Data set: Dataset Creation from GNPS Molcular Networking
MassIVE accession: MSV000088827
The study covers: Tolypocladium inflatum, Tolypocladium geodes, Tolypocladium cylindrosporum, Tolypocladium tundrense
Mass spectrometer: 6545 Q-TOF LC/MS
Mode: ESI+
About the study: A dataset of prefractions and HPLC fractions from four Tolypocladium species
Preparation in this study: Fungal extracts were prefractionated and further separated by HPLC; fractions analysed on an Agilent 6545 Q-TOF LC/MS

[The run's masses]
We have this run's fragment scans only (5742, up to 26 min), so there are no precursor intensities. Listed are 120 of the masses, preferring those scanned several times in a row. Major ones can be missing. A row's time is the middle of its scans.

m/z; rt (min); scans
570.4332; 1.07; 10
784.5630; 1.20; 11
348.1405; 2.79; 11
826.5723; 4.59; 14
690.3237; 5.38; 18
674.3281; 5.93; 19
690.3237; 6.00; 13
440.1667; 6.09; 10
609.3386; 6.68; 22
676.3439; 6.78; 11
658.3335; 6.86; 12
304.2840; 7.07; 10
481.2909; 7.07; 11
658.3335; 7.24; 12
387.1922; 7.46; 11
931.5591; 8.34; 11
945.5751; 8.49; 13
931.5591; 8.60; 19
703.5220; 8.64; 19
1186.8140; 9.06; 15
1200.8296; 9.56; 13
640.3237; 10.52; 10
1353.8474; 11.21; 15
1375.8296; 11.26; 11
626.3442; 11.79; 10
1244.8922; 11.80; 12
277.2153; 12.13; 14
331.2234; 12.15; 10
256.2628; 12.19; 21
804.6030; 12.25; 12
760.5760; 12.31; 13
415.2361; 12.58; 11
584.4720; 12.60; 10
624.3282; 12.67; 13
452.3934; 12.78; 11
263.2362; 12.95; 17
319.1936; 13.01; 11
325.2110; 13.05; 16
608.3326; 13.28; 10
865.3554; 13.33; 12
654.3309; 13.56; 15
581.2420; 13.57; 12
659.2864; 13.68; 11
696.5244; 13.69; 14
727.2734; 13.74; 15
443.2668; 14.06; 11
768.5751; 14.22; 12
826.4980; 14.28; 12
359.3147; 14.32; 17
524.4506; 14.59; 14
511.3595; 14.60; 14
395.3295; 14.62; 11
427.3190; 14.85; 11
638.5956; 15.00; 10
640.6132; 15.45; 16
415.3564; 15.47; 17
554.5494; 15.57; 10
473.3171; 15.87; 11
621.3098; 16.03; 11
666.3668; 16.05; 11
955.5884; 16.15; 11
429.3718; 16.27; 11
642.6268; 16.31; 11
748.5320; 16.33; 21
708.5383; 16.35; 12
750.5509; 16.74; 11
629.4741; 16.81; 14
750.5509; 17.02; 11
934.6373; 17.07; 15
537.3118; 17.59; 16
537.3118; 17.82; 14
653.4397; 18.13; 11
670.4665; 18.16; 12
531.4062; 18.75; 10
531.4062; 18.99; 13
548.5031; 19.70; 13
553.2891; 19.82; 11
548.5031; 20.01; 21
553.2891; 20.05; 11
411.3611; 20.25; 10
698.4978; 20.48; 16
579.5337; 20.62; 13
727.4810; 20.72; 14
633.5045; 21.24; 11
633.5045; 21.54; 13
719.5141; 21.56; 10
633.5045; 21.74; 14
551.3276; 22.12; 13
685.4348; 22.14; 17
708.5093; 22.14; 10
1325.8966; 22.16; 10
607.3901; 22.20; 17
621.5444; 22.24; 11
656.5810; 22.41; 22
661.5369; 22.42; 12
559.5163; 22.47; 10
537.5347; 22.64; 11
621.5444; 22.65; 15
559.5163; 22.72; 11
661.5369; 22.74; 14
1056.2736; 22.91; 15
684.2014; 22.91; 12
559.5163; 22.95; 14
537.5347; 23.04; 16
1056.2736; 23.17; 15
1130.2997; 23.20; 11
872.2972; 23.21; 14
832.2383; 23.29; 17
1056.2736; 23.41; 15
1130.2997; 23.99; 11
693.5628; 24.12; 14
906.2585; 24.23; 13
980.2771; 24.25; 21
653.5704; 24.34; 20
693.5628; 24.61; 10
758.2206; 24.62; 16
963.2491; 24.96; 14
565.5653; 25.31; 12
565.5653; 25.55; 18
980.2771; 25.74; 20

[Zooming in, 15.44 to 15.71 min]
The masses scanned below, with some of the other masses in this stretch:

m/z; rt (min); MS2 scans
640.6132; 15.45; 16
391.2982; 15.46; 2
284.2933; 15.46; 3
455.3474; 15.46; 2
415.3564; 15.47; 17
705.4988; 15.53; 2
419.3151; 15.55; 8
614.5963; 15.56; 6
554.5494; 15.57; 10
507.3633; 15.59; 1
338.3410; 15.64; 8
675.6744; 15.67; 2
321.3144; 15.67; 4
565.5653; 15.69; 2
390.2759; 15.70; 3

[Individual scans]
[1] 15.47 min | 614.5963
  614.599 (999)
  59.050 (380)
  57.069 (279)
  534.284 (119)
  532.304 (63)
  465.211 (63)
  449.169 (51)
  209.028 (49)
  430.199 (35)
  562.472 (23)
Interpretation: Tentative composition C40H76N3O+. This scan alone may not settle the call.

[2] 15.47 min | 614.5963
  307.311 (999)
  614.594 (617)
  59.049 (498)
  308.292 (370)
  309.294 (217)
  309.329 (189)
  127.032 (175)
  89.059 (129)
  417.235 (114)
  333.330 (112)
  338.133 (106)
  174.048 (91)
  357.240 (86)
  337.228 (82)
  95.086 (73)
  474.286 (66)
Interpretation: Tentative composition C40H76N3O+. This scan alone may not settle the call. (p = 0.73).
Assigned peaks: 614.594 = C40H76N3O+ (precursor); 307.311 = C20H39N2+; 95.086 = C7H11+; 59.049 = C3H7O+
Ranked candidates for C40H75N3O [M+H]+: 0.29 CCCCCCCCC=CCCCCCCCC(=O)NCCN1CCN=C1CCCCCCCC=CCCCCCCCC; 0.71 none of these

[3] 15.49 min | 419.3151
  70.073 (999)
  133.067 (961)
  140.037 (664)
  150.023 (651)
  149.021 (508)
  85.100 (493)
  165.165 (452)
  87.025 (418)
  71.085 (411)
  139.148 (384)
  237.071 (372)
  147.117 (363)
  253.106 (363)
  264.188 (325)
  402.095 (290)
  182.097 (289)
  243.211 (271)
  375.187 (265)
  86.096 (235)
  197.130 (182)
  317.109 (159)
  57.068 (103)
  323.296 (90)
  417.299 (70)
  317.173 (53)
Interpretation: By mass alone: 165.165 C12H21+, 147.117 C11H15+, 139.148 C10H19+, 86.096 C5H12N+, 85.100 C6H13+, 71.085 C5H11+.

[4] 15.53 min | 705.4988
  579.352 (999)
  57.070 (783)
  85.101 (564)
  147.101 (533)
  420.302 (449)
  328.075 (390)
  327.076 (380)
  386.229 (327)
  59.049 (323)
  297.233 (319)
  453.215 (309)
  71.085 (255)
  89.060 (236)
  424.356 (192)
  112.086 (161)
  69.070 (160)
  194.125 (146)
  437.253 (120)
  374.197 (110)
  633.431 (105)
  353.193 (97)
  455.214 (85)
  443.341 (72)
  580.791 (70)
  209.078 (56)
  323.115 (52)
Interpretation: By mass alone: 89.060 C4H9O2+, 85.101 C6H13+, 71.085 C5H11+, 69.070 C5H9+, 59.049 C3H7O+, 57.070 C4H9+.

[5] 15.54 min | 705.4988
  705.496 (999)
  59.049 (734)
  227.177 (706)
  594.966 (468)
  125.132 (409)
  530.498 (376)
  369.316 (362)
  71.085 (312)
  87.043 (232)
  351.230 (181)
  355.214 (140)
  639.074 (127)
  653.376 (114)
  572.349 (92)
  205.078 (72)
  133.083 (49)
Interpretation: By mass alone: 125.132 C9H17+, 87.043 C4H7O2+, 71.085 C5H11+, 59.049 C3H7O+.

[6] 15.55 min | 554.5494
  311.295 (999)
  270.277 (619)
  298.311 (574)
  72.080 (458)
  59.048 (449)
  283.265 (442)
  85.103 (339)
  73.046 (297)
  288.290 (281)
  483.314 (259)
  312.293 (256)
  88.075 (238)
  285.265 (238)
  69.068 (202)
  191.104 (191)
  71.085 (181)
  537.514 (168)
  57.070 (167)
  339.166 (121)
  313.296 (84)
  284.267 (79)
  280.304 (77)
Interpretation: Tentative composition C35H72NO3+. (p = 0.68).
Assigned peaks: 311.295 = C20H39O2+; 298.311 = C19H40NO+; 288.290 = C17H38NO2+; 283.265 = C18H35O2+; 270.277 = C17H36NO+; 88.075 = C4H10NO+; 71.085 = C5H11+; 59.048 = C3H7O+; 57.070 = C4H9+

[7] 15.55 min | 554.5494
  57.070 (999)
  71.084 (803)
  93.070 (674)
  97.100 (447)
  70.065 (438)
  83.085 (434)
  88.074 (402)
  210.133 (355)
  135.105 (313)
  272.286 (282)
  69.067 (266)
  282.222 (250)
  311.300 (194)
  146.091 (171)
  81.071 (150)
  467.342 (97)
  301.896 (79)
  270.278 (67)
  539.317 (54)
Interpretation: Tentative composition C35H72NO3+. (p = 0.70).
Assigned peaks: 270.278 = C17H36NO+; 135.105 = C9H13N+•; 97.100 = C7H13+; 93.070 = C7H9+; 83.085 = C6H11+; 81.071 = C6H9+; 70.065 = C4H8N+; 57.070 = C4H9+

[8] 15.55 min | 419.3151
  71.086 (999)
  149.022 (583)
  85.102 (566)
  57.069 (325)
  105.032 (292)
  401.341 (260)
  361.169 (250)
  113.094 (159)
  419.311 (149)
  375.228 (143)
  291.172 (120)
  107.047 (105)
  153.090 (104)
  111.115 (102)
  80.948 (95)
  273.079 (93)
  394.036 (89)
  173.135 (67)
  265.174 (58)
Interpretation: C26H43O4+; most likely C26H42O4 as [M+H]+. No structure assigned.

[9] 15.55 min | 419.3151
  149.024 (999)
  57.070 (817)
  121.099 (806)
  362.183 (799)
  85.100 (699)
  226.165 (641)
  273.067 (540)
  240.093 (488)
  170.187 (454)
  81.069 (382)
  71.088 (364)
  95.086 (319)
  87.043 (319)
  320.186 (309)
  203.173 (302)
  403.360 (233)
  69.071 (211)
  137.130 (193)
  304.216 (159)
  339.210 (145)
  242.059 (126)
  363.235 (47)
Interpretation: C26H43O4+; most likely C26H42O4 as [M+H]+. No structure assigned. Some main peaks are unassigned, so the spectrum may be mixed.

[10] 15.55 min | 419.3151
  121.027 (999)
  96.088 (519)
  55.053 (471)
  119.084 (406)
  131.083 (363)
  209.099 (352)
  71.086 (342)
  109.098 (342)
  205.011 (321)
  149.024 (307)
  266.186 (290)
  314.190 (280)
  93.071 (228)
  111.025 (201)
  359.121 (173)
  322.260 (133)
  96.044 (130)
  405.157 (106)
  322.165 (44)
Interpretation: C26H43O4+; most likely C26H42O4 as [M+H]+. No structure assigned.

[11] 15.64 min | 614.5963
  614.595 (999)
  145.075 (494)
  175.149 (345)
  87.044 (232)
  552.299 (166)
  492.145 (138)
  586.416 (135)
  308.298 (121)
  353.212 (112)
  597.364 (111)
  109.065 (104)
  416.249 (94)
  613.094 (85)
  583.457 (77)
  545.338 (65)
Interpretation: Tentative composition C40H76N3O+. This scan alone may not settle the call. (p = 0.71).
Assigned peaks: 614.595 = C40H76N3O+ (precursor); 175.149 = C13H19+; 145.075 = C9H9N2+; 109.065 = C7H9O+
Ranked candidates for C40H75N3O [M+H]+: 0.29 CCCCCCCCC=CCCCCCCCC(=O)NCCN1CCN=C1CCCCCCCC=CCCCCCCCC; 0.71 none of these

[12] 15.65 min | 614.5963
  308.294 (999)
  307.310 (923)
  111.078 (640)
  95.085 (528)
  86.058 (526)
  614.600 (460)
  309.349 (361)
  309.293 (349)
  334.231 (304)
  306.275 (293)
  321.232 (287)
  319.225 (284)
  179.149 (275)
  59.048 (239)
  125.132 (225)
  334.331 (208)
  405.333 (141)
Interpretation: Tentative composition C40H76N3O+. This scan alone may not settle the call. (p = 0.72).
Assigned peaks: 614.600 = C40H76N3O+ (precursor); 308.294 = C20H38NO+; 307.310 = C20H39N2+; 125.132 = C9H17+; 95.085 = C7H11+
Ranked candidates for C40H75N3O [M+H]+: 0.29 CCCCCCCCC=CCCCCCCCC(=O)NCCN1CCN=C1CCCCCCCC=CCCCCCCCC; 0.71 none of these

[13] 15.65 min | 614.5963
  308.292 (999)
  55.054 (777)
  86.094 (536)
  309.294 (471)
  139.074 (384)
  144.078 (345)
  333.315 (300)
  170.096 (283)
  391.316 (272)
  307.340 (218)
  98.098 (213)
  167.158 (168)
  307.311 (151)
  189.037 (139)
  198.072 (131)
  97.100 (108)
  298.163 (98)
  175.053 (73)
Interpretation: Tentative composition C40H76N3O+.

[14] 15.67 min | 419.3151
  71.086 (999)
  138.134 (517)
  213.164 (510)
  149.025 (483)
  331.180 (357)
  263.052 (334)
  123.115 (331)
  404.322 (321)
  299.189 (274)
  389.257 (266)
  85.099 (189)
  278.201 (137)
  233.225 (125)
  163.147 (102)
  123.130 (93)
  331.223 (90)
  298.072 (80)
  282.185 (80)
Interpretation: C26H43O4+; most likely C26H42O4 as [M+H]+. No structure assigned. Some main peaks are unassigned, so the spectrum may be mixed.

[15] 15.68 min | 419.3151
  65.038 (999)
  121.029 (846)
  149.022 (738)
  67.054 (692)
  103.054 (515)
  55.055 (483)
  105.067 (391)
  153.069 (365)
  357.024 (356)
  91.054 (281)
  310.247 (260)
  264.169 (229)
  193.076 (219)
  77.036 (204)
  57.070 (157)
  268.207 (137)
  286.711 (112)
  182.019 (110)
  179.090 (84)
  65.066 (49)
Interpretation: Tentative composition C26H43O4+. (p = 0.77).
Assigned peaks: 153.069 = C12H9+; 149.022 = C8H5O3+; 121.029 = C7H5O2+; 103.054 = C8H7+; 91.054 = C7H7+; 67.054 = C5H7+; 65.038 = C5H5+; 57.070 = C4H9+; 55.055 = C4H7+
Ranked candidates for C26H42O4 [M+H]+: 0.11 Octyl decyl phthalate, CCCCCCCCCCOC(=O)c1ccccc1C(=O)OCCCCCCCC; 0.06 Dinonyl phthalate, CCCCCCCCCOC(=O)c1ccccc1C(=O)OCCCCCCCCC; 0.05 Diisononyl phthalate, CC(C)CCCCCCOC(=O)c1ccccc1C(=O)OCCCCCCC(C)C; 0.78 none of these

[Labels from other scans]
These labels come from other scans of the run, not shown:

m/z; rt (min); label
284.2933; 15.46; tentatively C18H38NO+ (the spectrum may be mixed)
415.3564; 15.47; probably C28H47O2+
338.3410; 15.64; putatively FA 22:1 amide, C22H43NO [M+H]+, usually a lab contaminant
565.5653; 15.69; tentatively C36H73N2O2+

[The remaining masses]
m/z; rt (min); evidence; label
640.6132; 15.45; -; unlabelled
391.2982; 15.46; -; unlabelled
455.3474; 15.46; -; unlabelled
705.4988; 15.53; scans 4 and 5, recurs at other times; unlabelled (perhaps background, or a peak's tail)
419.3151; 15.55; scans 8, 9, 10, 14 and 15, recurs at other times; probably C26H42O4 [M+H]+ (perhaps background, or a peak's tail)
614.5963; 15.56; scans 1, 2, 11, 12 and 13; tentatively C40H76N3O+
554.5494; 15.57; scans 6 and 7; tentatively C35H72NO3+
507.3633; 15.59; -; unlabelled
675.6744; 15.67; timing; probably [2M+H]+ of the molecule that gives 338.3410 (putatively FA 22:1 amide), usually a lab contaminant
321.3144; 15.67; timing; probably [M+H-NH3]+ of the molecule that gives 338.3410 (putatively FA 22:1 amide), usually a lab contaminant
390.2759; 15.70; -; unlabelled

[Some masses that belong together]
- At 15.64 min, 3 masses probably come from one molecule, putatively FA 22:1 amide (C22H43NO), usually a lab contaminant: 338.3410 [M+H]+, 675.6744 [2M+H]+ and 321.3144 [M+H-NH3]+.